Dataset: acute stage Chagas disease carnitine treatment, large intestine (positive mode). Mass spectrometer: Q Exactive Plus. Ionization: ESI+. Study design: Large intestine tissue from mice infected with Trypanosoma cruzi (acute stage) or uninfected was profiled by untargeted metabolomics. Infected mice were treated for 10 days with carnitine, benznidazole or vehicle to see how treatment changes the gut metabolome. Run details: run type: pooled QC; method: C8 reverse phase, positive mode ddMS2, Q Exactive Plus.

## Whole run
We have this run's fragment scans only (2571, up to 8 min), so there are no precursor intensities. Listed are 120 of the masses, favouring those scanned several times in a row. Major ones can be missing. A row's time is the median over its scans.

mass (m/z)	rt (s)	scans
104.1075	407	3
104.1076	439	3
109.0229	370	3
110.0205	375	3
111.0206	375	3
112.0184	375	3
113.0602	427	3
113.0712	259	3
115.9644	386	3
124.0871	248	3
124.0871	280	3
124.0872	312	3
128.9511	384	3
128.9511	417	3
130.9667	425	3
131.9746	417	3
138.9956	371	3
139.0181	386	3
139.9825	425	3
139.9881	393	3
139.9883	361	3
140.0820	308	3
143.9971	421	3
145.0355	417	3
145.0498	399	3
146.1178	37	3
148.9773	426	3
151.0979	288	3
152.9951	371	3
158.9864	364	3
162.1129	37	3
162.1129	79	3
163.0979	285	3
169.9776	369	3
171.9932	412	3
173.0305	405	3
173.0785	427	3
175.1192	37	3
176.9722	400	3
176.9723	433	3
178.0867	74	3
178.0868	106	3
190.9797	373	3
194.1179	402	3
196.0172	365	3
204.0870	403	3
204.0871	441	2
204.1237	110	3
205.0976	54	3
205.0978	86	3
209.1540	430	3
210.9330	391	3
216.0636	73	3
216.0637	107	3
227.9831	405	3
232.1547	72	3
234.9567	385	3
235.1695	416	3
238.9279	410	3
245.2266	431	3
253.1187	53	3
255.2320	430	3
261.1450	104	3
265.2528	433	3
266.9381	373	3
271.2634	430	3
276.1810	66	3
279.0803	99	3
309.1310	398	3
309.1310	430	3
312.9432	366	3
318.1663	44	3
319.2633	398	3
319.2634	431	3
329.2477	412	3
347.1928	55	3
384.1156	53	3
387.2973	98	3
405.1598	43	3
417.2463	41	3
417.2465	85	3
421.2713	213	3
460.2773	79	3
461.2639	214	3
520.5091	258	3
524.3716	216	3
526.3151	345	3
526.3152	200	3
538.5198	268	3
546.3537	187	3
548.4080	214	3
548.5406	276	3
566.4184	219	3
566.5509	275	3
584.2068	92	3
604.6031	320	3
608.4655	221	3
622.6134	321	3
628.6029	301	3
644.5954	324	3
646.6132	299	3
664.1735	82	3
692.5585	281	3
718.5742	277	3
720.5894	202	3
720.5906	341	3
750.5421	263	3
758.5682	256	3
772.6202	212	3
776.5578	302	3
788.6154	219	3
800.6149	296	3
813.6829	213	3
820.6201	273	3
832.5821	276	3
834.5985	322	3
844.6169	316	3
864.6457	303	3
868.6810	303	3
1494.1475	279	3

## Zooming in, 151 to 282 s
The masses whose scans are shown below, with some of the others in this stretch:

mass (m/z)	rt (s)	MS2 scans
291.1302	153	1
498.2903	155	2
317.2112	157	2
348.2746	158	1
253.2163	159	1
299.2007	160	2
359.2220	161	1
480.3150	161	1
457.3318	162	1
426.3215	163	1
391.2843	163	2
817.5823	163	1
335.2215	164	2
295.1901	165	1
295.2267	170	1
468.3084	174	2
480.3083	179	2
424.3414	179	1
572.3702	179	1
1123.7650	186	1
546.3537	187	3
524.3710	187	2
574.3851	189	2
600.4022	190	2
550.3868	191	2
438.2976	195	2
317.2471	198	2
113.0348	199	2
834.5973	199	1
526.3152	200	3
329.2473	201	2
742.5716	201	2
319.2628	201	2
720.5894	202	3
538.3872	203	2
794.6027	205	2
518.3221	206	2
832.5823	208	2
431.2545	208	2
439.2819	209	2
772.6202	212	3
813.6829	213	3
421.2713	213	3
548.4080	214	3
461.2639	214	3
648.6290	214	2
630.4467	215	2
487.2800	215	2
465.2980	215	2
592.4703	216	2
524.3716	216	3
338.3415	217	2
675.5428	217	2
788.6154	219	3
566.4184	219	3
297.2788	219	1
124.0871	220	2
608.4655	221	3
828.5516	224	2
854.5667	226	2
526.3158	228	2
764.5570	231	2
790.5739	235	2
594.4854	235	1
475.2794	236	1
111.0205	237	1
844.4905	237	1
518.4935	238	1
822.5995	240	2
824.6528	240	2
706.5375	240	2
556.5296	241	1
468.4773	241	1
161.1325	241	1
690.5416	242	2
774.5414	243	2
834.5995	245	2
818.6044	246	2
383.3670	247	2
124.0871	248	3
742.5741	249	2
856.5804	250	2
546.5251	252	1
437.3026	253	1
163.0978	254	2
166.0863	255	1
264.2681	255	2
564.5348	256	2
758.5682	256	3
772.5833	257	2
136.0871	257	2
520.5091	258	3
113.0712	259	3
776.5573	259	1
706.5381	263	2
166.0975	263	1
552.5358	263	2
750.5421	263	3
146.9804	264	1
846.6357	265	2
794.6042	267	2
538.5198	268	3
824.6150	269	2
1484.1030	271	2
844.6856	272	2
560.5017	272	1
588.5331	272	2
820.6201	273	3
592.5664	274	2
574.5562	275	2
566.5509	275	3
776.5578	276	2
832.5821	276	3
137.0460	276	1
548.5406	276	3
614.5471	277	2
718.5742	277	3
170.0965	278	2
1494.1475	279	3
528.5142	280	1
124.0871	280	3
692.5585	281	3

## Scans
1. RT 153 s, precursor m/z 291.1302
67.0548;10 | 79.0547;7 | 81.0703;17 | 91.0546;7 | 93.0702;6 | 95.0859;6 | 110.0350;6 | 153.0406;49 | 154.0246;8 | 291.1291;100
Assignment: Low-mass fragments fit 110.0350 C4H4N3O+, 95.0859 C7H11+, 93.0702 C7H9+, 91.0546 C7H7+, 81.0703 C6H9+, 79.0547 C6H7+, 67.0548 C5H7+. No confident formula. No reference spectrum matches.

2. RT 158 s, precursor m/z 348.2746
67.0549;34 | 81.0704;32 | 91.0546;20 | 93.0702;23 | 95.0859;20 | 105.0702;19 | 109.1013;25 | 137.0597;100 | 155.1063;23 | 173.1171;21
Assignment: The ion is C18H38NO5+. (p = 0.99). Likely class: Fatty Acyls.
Annotated peaks: 67.0549: C5H7+ | 81.0704: C6H9+ | 91.0546: C7H7+ | 93.0702: C7H9+ | 95.0859: C7H11+ | 105.0702: C8H9+ | 109.1013: C8H13+ | 137.0597: C8H9O2+ | 155.1063: C9H15O2+ | 173.1171: C9H17O3+ (C9H21NO2 lost)

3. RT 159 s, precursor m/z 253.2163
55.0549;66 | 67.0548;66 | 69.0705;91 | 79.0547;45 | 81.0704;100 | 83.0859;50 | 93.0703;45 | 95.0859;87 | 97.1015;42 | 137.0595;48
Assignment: The ion is C16H29O2+. (p = 1.00). Likely class: Fatty Acyls.
Annotated peaks: 55.0549: C4H7+ (C12H22O2 lost) | 67.0548: C5H7+ (C11H22O2 lost) | 69.0705: C5H9+ (C11H20O2 lost) | 79.0547: C6H7+ (C10H22O2 lost) | 81.0704: C6H9+ (C10H20O2 lost) | 83.0859: C6H11+ (C10H18O2 lost) | 93.0703: C7H9+ (C9H20O2 lost) | 95.0859: C7H11+ (C9H18O2 lost) | 97.1015: C7H13+ (C9H16O2 lost)

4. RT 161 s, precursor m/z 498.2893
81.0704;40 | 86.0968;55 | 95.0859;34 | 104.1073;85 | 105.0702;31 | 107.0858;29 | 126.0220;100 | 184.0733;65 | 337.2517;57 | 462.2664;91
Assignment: Formula only (level 4): ion C26H44NO6S+; adduct uncertain.
Annotated peaks: 81.0704: C6H9+ | 86.0968: C5H12N+ | 95.0859: C7H11+ | 104.1073: C5H14NO+ | 105.0702: C8H9+ | 107.0858: C8H11+ | 126.0220: C2H8NO3S+ | 337.2517: C24H33O+ | 462.2664: C26H40NO4S+ (2 H2O lost)

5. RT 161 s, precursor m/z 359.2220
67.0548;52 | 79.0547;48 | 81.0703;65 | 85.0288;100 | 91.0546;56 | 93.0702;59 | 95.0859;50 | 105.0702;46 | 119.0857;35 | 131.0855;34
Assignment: The ion is best explained as C22H31O4+.
Annotated peaks: 67.0548: C5H7+ | 79.0547: C6H7+ | 81.0703: C6H9+ | 85.0288: C4H5O2+ | 91.0546: C7H7+ | 93.0702: C7H9+ | 95.0859: C7H11+ | 105.0702: C8H9+ | 119.0857: C9H11+ | 131.0855: C10H11+

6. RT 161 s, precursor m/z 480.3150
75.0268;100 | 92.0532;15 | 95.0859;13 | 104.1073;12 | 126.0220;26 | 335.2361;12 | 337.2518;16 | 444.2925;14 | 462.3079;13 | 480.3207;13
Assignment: Ion C27H46NO4S+, likely [M+H]+ of C27H45NO4S; structure open. (p = 0.92). Likely class: Steroids and steroid derivatives.
Candidates for C27H45NO4S [M+H]+, with the chance of each: CSCCNC(=O)CCC(C)C1CCC2C3C(O)CC4CC(O)CCC4(C)C3CC(=O)C12C (in silico), p=0.14 | not listed, p=0.86
Annotated peaks: 75.0268: C3H7S+ | 92.0532: C3H10NS+ | 95.0859: C7H11+ | 104.1073: C5H14NO+ | 126.0220: C2H8NO3S+ | 335.2361: C24H31O+ | 337.2518: C24H33O+ | 444.2925: C27H42NO2S+ (2 H2O lost) | 480.3207: precursor

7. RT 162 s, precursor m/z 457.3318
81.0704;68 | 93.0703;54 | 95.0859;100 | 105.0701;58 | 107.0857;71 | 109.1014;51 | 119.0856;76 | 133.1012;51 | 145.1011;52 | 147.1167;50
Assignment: Level 3: related to the [M+H-H2O]+ ion of Asiatic Acid, CC1CCC2(C(=O)O)CCC3(C)C(=CCC4C5(C)CC(O)C(O)C(C)(CO)C5CCC43C)C2C1C, with -CH2 (-14.0157 Da). 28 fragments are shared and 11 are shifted. That gives C29H45O4+. The formula is firmer than the structure.
Annotated peaks: 81.0704: C6H9+ | 93.0703: C7H9+ | 95.0859: C7H11+ | 105.0701: C8H9+ | 107.0857: C8H11+ | 109.1014: C8H13+ | 119.0856: C9H11+ | 133.1012: C10H13+ | 145.1011: C11H13+ | 147.1167: C11H15+

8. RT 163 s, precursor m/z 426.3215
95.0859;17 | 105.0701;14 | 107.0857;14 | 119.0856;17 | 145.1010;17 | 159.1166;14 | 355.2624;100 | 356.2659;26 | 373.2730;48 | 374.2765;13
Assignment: [M+NH4]+, C24H40O5, C(CC(C)C1CCC2C3C(O)CC4CC(O)CCC4(C)C3CC(O)C12C)C(=O)O, cholic acid [level 2].
Annotated peaks: 95.0859: C7H11+ | 105.0701: C8H9+ | 107.0857: C8H11+ | 119.0856: C9H11+ | 145.1010: C11H13+ | 159.1166: C12H15+ | 355.2624: C24H35O2+ | 373.2730: C24H37O3+ (2 H2O + NH3 lost)

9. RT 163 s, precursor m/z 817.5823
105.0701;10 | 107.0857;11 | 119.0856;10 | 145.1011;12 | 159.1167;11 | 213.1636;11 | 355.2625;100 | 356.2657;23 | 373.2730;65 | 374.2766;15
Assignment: Appears at about the same time as scan 8, and together they fit one molecule, C24H40O5, as [M+NH4]+ there and [2M+H]+ here. That would make the ion C48H81O10+.
Annotated peaks: 105.0701: C8H9+ | 107.0857: C8H11+ | 119.0856: C9H11+ | 145.1011: C11H13+ | 159.1167: C12H15+ | 213.1636: C16H21+ | 355.2625: C24H35O2+ | 373.2730: C24H37O3+

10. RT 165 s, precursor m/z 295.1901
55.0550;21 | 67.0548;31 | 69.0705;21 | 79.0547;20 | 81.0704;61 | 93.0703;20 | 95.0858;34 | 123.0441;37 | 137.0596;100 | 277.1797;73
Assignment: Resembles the [M+H-2H2O]+ spectrum of FA 18:2;O3 (m/z 293.2111); the precursor differs by +O -CH2. 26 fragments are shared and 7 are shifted. That gives C17H27O4+. Treat the relationship as a lead only.
Annotated peaks: 55.0550: C4H7+ | 67.0548: C5H7+ | 69.0705: C5H9+ | 79.0547: C6H7+ | 81.0704: C6H9+ | 93.0703: C7H9+ | 95.0858: C7H11+ | 123.0441: C7H7O2+ (C10H20O2 lost) | 137.0596: C8H9O2+ (C9H18O2 lost) | 277.1797: C17H25O3+ (H2O lost)

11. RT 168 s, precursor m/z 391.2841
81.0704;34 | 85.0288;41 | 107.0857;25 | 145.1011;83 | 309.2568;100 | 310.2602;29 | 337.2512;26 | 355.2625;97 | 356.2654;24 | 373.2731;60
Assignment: Putatively 12-Ketolithocholic acid (C24H38O4, [M+H]+): CC(CCC(=O)O)C1CCC2C3CCC4CC(O)CCC4(C)C3CC(=O)C12C. Belongs to Lipids and lipid-like molecules / Steroids and steroid derivatives.
Annotated peaks: 81.0704: C6H9+ | 107.0857: C8H11+ | 145.1011: C11H13+ | 309.2568: C23H33+ | 355.2625: C24H35O2+ (2 H2O lost) | 373.2731: C24H37O3+ (H2O lost)

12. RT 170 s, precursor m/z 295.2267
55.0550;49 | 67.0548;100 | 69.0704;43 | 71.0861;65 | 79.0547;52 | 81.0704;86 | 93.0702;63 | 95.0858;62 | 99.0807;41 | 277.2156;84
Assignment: FA 18:3;O, C18H30O3, [M+H]+ (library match). Belongs to fatty acid.
Annotated peaks: 55.0550: C4H7+ | 67.0548: C5H7+ | 69.0704: C5H9+ | 71.0861: C5H11+ | 79.0547: C6H7+ | 81.0704: C6H9+ | 93.0702: C7H9+ | 95.0858: C7H11+ | 99.0807: C6H11O+ (C12H20O2 lost) | 277.2156: C18H29O2+ (H2O lost)

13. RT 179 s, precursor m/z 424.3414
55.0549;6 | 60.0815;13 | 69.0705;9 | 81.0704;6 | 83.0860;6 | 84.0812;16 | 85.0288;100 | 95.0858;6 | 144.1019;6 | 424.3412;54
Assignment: The ion is C25H46NO4+. (p = 0.99). Likely class: Fatty Acyls.
Annotated peaks: 55.0549: C4H7+ | 60.0815: C3H10N+ | 69.0705: C5H9+ | 81.0704: C6H9+ | 83.0860: C6H11+ | 84.0812: C5H10N+ | 85.0288: C4H5O2+ | 95.0858: C7H11+ | 144.1019: C7H14NO2+ | 424.3412: precursor

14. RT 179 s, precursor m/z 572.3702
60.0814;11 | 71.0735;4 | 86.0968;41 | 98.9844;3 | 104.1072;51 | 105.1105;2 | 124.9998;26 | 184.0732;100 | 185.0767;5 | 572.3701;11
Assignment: lysophosphatidylcholine; LPC 22:4; C30H54NO7P; [M+H]+. The chain is known only by its carbons and double bonds.
Annotated peaks: 60.0814: C3H10N+ | 86.0968: C5H12N+ | 104.1072: C5H14NO+ | 124.9998: C2H6O4P+ | 184.0732: C5H15NO4P+ | 572.3701: precursor

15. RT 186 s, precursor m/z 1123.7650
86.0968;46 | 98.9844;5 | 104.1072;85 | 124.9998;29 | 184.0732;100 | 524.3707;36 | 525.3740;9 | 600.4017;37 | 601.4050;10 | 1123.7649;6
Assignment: A weak lead: LPC 21:2, C29H56NO7P, [2M+H]+. Another ion of the same compound would help confirm this. (p = 0.68).
Annotated peaks: 86.0968: C5H12N+ | 98.9844: H4O4P+ | 104.1072: C5H14NO+ | 124.9998: C2H6O4P+ | 184.0732: C5H15NO4P+ | 1123.7649: precursor

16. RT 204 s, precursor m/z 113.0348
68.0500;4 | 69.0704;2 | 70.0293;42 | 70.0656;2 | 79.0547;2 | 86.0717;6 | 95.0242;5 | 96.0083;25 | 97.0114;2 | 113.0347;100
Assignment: Mass differences fit NH3 to 96.0083, H2O to 95.0242, HNCO to 70.0293. Formula candidates: C4H5N2O2+, score 0.96. The first would be C4H4N2O2 as [M+H]+. Assuming C4H5N2O2+: fragments: 96.0083 C4H2NO2+, 95.0242 C4H3N2O+, 70.0293 C3H4NO+. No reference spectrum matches.

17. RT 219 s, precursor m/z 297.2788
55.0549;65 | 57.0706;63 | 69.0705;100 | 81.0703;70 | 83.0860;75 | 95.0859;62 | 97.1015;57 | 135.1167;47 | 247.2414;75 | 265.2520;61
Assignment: A weak lead: FA 18:1 methyl ester, C19H36O2, [M+H]+. (p = 0.65).
Annotated peaks: 55.0549: C4H7+ | 57.0706: C4H9+ | 69.0705: C5H9+ | 81.0703: C6H9+ | 83.0860: C6H11+ | 95.0859: C7H11+ | 97.1015: C7H13+ | 135.1167: C10H15+ | 247.2414: C18H31+ | 265.2520: C18H33O+ (CH4O lost)

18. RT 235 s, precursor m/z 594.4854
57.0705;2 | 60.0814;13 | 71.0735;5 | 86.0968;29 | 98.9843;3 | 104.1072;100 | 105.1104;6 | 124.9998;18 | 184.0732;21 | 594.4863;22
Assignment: Likely the lipid LPC O-24:0 (C32H68NO6P, [M+H]+). (p = 0.78).
Annotated peaks: 60.0814: C3H10N+ | 86.0968: C5H12N+ | 104.1072: C5H14NO+ | 124.9998: C2H6O4P+ | 184.0732: C5H15NO4P+ | 594.4863: precursor

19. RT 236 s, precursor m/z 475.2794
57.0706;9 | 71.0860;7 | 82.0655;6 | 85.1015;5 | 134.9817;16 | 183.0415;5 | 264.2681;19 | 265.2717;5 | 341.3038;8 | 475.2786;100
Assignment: Ion C22H45NaO7P+, likely [M+Na]+ of C22H45O7P; structure open. (p = 0.97). Likely class: Glycerophospholipids.
Candidates for C22H45O7P [M+Na]+, with the chance of each: CCCCCCCCCCCCCCCCCC(=O)OCC(O)COP(=O)(O)OC, p=0.48 | CCCCCCCCCCCCCCCCCC(=O)OC(CO)COP(=O)(O)OC (in silico), p=0.04 | not listed, p=0.48
Annotated peaks: 57.0706: C4H9+ | 71.0860: C5H11+ | 85.1015: C6H13+ | 134.9817: CH5NaO4P+ | 341.3038: C21H41O3+ (CH4NaO4P lost) | 475.2786: precursor

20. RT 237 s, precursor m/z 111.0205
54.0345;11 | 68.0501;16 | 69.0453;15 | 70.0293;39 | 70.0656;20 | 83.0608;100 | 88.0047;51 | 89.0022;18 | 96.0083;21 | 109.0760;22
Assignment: Low-mass fragments fit 96.0083 C4H2NO2+. No confident formula. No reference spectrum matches.

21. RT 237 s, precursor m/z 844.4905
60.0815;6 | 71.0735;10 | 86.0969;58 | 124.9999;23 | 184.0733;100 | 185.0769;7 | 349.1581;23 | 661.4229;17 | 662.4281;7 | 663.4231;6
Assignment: Low-mass fragments fit 86.0969 C5H12N+, 60.0815 C3H10N+. No confident formula. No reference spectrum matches.

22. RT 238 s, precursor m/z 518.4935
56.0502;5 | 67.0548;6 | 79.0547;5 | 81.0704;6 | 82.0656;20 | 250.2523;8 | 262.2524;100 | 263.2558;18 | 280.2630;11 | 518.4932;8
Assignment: A weak lead: Cer 34:2;O2, C34H65NO3, [M+H-H2O]+. (p = 0.60).
Annotated peaks: 56.0502: C3H6N+ | 67.0548: C5H7+ | 79.0547: C6H7+ | 81.0704: C6H9+ | 82.0656: C5H8N+ | 250.2523: C17H32N+ | 262.2524: C18H32N+ | 280.2630: C18H34NO+ | 518.4932: precursor

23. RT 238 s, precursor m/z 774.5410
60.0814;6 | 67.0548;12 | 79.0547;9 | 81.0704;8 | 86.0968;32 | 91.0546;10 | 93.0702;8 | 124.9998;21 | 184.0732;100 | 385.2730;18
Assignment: Ion formula probably C45H77NO7P+. This scan alone may not settle the call. (p = 0.76).
Annotated peaks: 60.0814: C3H10N+ | 67.0548: C5H7+ | 79.0547: C6H7+ | 81.0704: C6H9+ | 86.0968: C5H12N+ | 91.0546: C7H7+ | 93.0702: C7H9+ | 124.9998: C2H6O4P+ | 184.0732: C5H15NO4P+

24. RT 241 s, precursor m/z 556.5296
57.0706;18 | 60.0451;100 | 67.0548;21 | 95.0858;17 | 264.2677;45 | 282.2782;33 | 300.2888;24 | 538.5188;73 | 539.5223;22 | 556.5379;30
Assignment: Likely the lipid Cer 34:0;O3 (C34H69NO4, [M+H]+). (p = 0.71).
Annotated peaks: 57.0706: C4H9+ | 60.0451: C2H6NO+ | 67.0548: C5H7+ | 95.0858: C7H11+ | 264.2677: C18H34N+ | 282.2782: C18H36NO+ | 300.2888: C18H38NO2+ | 538.5188: C34H68NO3+ (H2O lost) | 556.5379: precursor

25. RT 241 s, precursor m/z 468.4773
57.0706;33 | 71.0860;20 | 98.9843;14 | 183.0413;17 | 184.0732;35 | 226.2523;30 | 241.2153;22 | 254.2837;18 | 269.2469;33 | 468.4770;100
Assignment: Low-mass fragments fit 71.0860 C5H11+, 57.0706 C4H9+. No confident formula. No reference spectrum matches.

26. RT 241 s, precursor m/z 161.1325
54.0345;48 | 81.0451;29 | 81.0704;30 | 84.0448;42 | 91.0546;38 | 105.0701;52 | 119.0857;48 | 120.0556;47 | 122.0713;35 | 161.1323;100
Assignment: The ion is C12H17+.

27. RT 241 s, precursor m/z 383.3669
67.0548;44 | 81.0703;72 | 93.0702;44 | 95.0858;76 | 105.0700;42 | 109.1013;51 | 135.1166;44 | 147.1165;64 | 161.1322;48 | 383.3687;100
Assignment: Low-mass fragments fit 161.1322 C12H17+, 147.1165 C11H15+, 135.1166 C10H15+, 109.1013 C8H13+, 105.0700 C8H9+, 95.0858 C7H11+, 93.0702 C7H9+, 81.0703 C6H9+, 67.0548 C5H7+. No confident formula. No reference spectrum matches.

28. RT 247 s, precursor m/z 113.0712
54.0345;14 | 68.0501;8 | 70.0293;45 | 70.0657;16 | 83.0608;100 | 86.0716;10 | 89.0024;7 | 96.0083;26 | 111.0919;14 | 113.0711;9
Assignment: Ion C5H9N2O+, likely [M+H]+ of C5H8N2O; structure open. (p = 0.87).
Annotated peaks: 54.0345: C3H4N+ (C2H5NO lost) | 68.0501: C4H6N+ (CH3NO lost) | 70.0293: C3H4NO+ (C2H5N lost) | 70.0657: C4H8N+ (HNCO lost) | 83.0608: C4H7N2+ (CH2O lost) | 113.0711: precursor

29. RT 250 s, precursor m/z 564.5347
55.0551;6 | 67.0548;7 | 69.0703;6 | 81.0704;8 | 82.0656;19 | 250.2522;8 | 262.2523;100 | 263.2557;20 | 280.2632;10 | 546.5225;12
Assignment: A weak lead: Cer 36:2;O2, C36H69NO3, [M+H]+. (p = 0.54).
Annotated peaks: 55.0551: C4H7+ | 67.0548: C5H7+ | 69.0703: C5H9+ | 81.0704: C6H9+ | 82.0656: C5H8N+ | 250.2522: C17H32N+ | 262.2523: C18H32N+ | 280.2632: C18H34NO+ | 546.5225: C36H68NO2+ (H2O lost)

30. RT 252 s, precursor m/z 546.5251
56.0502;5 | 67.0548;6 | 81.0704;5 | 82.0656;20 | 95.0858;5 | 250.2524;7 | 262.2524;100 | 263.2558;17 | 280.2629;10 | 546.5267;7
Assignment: Elutes with scan 29, and together they fit one molecule, C36H69NO3, as [M+H]+ there and [M+H-H2O]+ here. A weak lead: Cer 36:2;O2, C36H69NO3, [M+H-H2O]+. (p = 0.68).
Annotated peaks: 56.0502: C3H6N+ | 67.0548: C5H7+ | 81.0704: C6H9+ | 82.0656: C5H8N+ | 95.0858: C7H11+ | 250.2524: C17H32N+ | 262.2524: C18H32N+ | 280.2629: C18H34NO+ | 546.5267: precursor

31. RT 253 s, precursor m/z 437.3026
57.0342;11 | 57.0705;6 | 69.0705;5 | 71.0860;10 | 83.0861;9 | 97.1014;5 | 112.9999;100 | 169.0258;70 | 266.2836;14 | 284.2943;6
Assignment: Ion C22H46O6P+, likely [M+H]+ of C22H45O6P; structure open. (p = 0.80).
Candidates for C22H45O6P [M+H]+, with the chance of each: CCCCCCCCC=CCCCCCCCCOCC(O)COP(=O)(O)OC (in silico), p=0.18 | not listed, p=0.82
Annotated peaks: 57.0342: C3H5O+ | 57.0705: C4H9+ | 69.0705: C5H9+ | 71.0860: C5H11+ | 83.0861: C6H11+ | 97.1014: C7H13+ | 112.9999: CH6O4P+ | 169.0258: C4H10O5P+

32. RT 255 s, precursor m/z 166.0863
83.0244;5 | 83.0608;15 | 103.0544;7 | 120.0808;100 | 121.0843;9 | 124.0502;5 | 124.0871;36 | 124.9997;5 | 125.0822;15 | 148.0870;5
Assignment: [M+H]+ of C9H11NO2, probably Phenylalanine, NC(Cc1ccccc1)C(=O)O. (p = 0.89). Likely class: Carboxylic acids and derivatives.
Candidates for C9H11NO2 [M+H]+, with the chance of each: Phenylalanine, NC(Cc1ccccc1)C(=O)O, p=0.89 | not listed, p=0.11
Annotated peaks: 103.0544: C8H7+ (CH5NO2 lost) | 120.0808: C8H10N+ phenylalanine immonium

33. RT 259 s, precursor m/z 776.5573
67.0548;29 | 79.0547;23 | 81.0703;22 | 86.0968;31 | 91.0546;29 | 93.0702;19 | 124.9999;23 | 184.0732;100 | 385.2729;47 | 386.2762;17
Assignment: Ion formula probably C45H79NO7P+. (p = 0.85). Likely class: Glycerophospholipids.
Annotated peaks: 67.0548: C5H7+ | 79.0547: C6H7+ | 81.0703: C6H9+ | 86.0968: C5H12N+ | 91.0546: C7H7+ | 93.0702: C7H9+ | 124.9999: C2H6O4P+ | 184.0732: C5H15NO4P+

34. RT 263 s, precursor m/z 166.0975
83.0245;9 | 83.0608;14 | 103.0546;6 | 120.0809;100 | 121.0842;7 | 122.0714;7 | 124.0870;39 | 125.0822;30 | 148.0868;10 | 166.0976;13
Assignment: Ion C8H12N3O+, likely [M+H]+ of C8H11N3O; structure open.

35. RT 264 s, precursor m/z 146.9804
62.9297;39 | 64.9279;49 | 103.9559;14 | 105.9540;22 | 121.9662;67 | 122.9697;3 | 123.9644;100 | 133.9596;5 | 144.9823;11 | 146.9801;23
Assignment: Likely inorganic or metal-containing ion. (p = 0.80)

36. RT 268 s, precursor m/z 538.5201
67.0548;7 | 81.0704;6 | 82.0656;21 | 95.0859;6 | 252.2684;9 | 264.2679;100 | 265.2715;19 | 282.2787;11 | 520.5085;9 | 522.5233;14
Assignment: Lipid: Cer 18:1;O2/16:0 (C34H67NO3, [M+H]+).
Annotated peaks: 67.0548: C5H7+ | 81.0704: C6H9+ | 82.0656: C5H8N+ | 95.0859: C7H11+ | 252.2684: C17H34N+ | 264.2679: C18H34N+ | 282.2787: C18H36NO+ | 520.5085: C34H66NO2+ (H2O lost)

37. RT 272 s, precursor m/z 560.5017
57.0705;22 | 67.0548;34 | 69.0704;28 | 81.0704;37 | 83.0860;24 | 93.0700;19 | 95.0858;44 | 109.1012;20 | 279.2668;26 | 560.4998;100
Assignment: Elutes with scan 36, and together they fit one molecule, C34H67NO3, as [M+H]+ there and [M+Na]+ here. That would make the ion C34H67NNaO3+.
Annotated peaks: 57.0705: C4H9+ | 67.0548: C5H7+ | 69.0704: C5H9+ | 81.0704: C6H9+ | 83.0860: C6H11+ | 93.0700: C7H9+ | 95.0858: C7H11+ | 109.1012: C8H13+ | 279.2668: C17H36NaO+ | 560.4998: precursor

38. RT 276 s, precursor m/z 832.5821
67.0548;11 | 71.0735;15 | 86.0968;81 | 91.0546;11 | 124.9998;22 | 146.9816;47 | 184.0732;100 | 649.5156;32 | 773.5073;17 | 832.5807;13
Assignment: Ion formula probably C46H84NNaO8P+. (p = 0.57). Likely class: Glycerophospholipids.
Annotated peaks: 67.0548: C5H7+ | 86.0968: C5H12N+ | 91.0546: C7H7+ | 146.9816: C2H5NaO4P+ | 773.5073: C43H75NaO8P+ (C3H9N lost) | 832.5807: precursor

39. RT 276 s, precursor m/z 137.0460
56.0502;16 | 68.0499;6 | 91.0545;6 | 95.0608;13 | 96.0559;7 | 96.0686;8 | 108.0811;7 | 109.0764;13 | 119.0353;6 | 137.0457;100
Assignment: Ion C5H5N4O+, likely [M+H]+ of C5H4N4O; structure open.

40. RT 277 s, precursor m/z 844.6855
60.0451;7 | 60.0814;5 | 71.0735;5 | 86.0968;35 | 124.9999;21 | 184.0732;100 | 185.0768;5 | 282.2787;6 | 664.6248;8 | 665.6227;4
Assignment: Low-mass fragments fit 86.0968 C5H12N+, 60.0814 C3H10N+, 60.0451 C2H6NO+. No confident formula. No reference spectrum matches.

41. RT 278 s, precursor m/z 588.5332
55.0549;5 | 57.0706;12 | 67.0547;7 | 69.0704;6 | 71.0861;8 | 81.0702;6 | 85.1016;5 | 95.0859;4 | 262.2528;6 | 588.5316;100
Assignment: Ion C36H71NNaO3+, likely [M+Na]+ of C36H71NO3; structure open. (p = 0.73).
Annotated peaks: 55.0549: C4H7+ | 57.0706: C4H9+ | 67.0547: C5H7+ | 69.0704: C5H9+ | 71.0861: C5H11+ | 81.0702: C6H9+ | 85.1016: C6H13+ | 95.0859: C7H11+ | 262.2528: C18H32N+ | 588.5316: precursor

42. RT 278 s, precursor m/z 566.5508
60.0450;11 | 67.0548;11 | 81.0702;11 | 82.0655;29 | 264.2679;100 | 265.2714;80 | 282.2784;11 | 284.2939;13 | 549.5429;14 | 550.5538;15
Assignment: Comes out with scan 41, and the two masses fit one molecule, C36H71NO3, as [M+Na]+ there and [M+H]+ here. [M+H]+ of Cer 18:1;O2/18:0, C36H71NO3 (rule-based lipid annotation). Double-bond positions are not determined.
Annotated peaks: 60.0450: C2H6NO+ | 67.0548: C5H7+ | 81.0702: C6H9+ | 82.0655: C5H8N+ | 264.2679: C18H34N+ | 282.2784: C18H36NO+ | 284.2939: C18H38NO+

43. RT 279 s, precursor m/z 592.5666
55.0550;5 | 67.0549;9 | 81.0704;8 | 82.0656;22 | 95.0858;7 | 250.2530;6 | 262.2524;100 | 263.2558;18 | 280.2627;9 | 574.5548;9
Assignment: A weak lead: Cer 38:2;O2, C38H73NO3, [M+H]+. (p = 0.61).
Annotated peaks: 55.0550: C4H7+ | 67.0549: C5H7+ | 81.0704: C6H9+ | 82.0656: C5H8N+ | 95.0858: C7H11+ | 250.2530: C17H32N+ | 262.2524: C18H32N+ | 280.2627: C18H34NO+ | 574.5548: C38H72NO2+ (H2O lost)

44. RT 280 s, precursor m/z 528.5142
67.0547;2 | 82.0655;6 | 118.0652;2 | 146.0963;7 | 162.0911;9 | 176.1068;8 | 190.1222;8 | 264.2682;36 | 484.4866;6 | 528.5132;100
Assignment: Formula candidates: C36H66NO+, score 0.84. The first would be C36H65NO as [M+H]+. Assuming C36H66NO+: fragment formulas: 484.4866 C34H62N+, 264.2682 C18H34N+, 190.1222 C12H16NO+, 176.1068 C11H14NO+, 162.0911 C10H12NO+, 146.0963 C10H12N+, 118.0652 C8H8N+, 82.0655 C5H8N+, 67.0547 C5H7+. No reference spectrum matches.

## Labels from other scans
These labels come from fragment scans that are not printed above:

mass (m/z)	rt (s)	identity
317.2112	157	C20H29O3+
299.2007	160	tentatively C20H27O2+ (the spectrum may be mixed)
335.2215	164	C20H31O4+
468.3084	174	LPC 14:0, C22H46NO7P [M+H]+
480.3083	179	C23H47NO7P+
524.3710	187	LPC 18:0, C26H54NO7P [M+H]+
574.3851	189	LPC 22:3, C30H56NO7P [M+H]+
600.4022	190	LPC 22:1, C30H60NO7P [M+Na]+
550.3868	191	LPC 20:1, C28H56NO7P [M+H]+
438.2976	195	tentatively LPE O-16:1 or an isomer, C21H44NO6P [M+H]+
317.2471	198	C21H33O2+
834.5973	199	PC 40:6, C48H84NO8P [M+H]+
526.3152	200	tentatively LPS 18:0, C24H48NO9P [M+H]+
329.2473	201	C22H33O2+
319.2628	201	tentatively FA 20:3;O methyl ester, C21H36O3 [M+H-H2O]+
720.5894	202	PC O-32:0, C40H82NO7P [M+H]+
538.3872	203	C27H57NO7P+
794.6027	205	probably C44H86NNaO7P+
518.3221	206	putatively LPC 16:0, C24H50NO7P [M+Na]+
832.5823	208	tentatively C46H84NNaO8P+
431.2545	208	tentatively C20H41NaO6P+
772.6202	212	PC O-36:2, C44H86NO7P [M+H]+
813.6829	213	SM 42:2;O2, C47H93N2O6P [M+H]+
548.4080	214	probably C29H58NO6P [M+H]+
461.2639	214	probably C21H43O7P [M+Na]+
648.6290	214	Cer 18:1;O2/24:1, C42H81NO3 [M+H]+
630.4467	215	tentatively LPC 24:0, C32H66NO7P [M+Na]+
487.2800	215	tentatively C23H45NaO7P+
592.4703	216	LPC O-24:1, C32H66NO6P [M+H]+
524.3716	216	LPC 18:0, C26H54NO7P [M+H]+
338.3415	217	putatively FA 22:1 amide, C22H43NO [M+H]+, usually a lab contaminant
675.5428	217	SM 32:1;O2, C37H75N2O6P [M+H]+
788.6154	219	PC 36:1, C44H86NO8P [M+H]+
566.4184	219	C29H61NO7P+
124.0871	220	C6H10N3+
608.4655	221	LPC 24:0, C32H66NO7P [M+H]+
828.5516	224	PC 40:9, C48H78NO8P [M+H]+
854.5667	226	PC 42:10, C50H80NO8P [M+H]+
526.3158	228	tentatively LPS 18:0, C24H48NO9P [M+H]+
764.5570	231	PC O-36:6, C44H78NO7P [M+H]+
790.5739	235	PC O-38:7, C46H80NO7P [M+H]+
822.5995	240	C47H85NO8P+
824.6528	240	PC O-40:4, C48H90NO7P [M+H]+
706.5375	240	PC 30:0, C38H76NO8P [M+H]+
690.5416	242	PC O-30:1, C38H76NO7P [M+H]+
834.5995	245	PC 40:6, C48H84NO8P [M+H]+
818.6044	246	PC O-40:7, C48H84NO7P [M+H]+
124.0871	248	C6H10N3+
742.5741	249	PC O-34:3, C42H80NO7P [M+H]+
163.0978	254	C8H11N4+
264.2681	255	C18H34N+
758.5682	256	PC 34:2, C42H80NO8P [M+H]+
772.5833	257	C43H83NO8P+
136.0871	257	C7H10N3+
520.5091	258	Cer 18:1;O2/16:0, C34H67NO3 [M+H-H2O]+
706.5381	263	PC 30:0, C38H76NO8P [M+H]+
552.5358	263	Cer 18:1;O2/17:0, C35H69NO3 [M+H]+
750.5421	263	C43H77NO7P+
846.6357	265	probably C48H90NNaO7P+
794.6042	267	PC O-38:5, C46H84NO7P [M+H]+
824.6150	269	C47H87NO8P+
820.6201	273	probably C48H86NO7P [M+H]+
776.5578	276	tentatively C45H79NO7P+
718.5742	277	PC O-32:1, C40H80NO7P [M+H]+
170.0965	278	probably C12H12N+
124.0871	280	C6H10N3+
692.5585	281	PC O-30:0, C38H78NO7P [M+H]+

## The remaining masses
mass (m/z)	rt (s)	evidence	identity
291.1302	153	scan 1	no label
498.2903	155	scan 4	C26H44NO6S+
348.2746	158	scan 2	C18H38NO5+
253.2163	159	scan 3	C16H29O2+
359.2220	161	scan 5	C22H31O4+
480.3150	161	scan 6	probably C27H45NO4S [M+H]+
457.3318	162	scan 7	C29H45O4+
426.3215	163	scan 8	putatively cholic acid, C24H40O5 [M+NH4]+
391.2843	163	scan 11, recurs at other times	putatively 12-Ketolithocholic acid, C24H38O4 [M+H]+ (perhaps background, or a peak's tail)
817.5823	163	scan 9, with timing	probably [2M+H]+ of the molecule that gives 426.3215 (putatively cholic acid)
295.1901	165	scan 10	C17H27O4+
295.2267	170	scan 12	putatively FA 18:3;O, C18H30O3 [M+H]+
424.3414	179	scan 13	C25H46NO4+
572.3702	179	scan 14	LPC 22:4, C30H54NO7P [M+H]+
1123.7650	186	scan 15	tentatively LPC 21:2, C29H56NO7P [2M+H]+
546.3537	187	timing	probably [M+Na]+ of the molecule that gives 524.3710 (LPC 18:0)
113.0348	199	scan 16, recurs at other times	no label (perhaps background, or a peak's tail)
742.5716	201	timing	probably [M+Na]+ of the molecule that gives 720.5894 (PC O-32:0)
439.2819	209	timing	probably [M+H]+ of the molecule that gives 461.2639 (C21H43O7P)
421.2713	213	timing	probably [M+H-H2O]+ of the molecule that gives 461.2639 (C21H43O7P)
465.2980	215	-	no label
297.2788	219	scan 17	tentatively FA 18:1 methyl ester, C19H36O2 [M+H]+
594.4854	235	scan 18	likely LPC O-24:0, C32H68NO6P [M+H]+
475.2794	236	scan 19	probably C22H45O7P [M+Na]+
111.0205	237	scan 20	no label
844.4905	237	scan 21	no label
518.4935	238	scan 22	tentatively Cer 34:2;O2, C34H65NO3 [M+H-H2O]+
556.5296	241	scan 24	likely Cer 34:0;O3, C34H69NO4 [M+H]+
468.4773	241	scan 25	no label
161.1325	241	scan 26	probably C12H17+
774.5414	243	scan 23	tentatively C45H77NO7P+
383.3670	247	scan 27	no label
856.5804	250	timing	probably [M+Na]+ of the molecule that gives 834.5995 (PC 40:6)
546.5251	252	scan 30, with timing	probably [M+H-H2O]+ of the molecule that gives 564.5348 (tentatively Cer 36:2;O2)
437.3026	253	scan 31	probably C22H45O6P [M+H]+
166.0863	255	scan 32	likely Phenylalanine, C9H11NO2 [M+H]+
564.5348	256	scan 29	tentatively Cer 36:2;O2, C36H69NO3 [M+H]+
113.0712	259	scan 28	probably C5H8N2O [M+H]+
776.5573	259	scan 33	tentatively C45H79NO7P+
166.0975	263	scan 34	probably C8H11N3O [M+H]+
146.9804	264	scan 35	probably an inorganic or metal-containing ion
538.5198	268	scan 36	Cer 18:1;O2/16:0, C34H67NO3 [M+H]+
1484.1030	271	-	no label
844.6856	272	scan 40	no label
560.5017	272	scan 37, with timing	probably [M+Na]+ of the molecule that gives 538.5198 (Cer 18:1;O2/16:0)
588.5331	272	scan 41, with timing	probably [M+Na]+ of the molecule that gives 566.5509 (Cer 18:1;O2/18:0)
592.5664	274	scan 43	tentatively Cer 38:2;O2, C38H73NO3 [M+H]+
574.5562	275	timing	probably [M+H-H2O]+ of the molecule that gives 592.5664 (tentatively Cer 38:2;O2)
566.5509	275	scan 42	Cer 18:1;O2/18:0, C36H71NO3 [M+H]+
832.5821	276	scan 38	tentatively C46H84NNaO8P+
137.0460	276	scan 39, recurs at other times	probably C5H4N4O [M+H]+ (perhaps background, or a peak's tail)
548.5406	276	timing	probably [M+H-H2O]+ of the molecule that gives 566.5509 (Cer 18:1;O2/18:0)
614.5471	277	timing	probably [M+Na]+ of the molecule that gives 592.5664 (tentatively Cer 38:2;O2)
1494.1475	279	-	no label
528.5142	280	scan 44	no label

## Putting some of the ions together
- At 163 s, 2 masses probably come from one molecule, putatively cholic acid (C24H40O5): 426.3215 [M+NH4]+ and 817.5823 [2M+H]+.
- At 187 s, 2 masses probably come from one molecule, LPC 18:0 (C26H54NO7P): 524.3710 [M+H]+ and 546.3537 [M+Na]+.
- At 202 s, 2 masses probably come from one molecule, PC O-32:0 (C40H82NO7P): 720.5894 [M+H]+ and 742.5716 [M+Na]+.
- At 214 s, 3 masses probably come from one molecule, C21H43O7P: 461.2639 [M+Na]+, 439.2819 [M+H]+ and 421.2713 [M+H-H2O]+.
- At 245 s, 2 masses probably come from one molecule, PC 40:6 (C48H84NO8P): 834.5995 [M+H]+ and 856.5804 [M+Na]+.
- At 256 s, 2 masses probably come from one molecule, tentatively Cer 36:2;O2 (C36H69NO3): 564.5348 [M+H]+ and 546.5251 [M+H-H2O]+.
- At 268 s, 2 masses probably come from one molecule, Cer 18:1;O2/16:0 (C34H67NO3): 538.5198 [M+H]+ and 560.5017 [M+Na]+.
- At 274 s, 3 masses probably come from one molecule, tentatively Cer 38:2;O2 (C38H73NO3): 592.5664 [M+H]+, 614.5471 [M+Na]+ and 574.5562 [M+H-H2O]+.
- At 275 s, 3 masses probably come from one molecule, Cer 18:1;O2/18:0 (C36H71NO3): 566.5509 [M+H]+, 588.5331 [M+Na]+ and 548.5406 [M+H-H2O]+.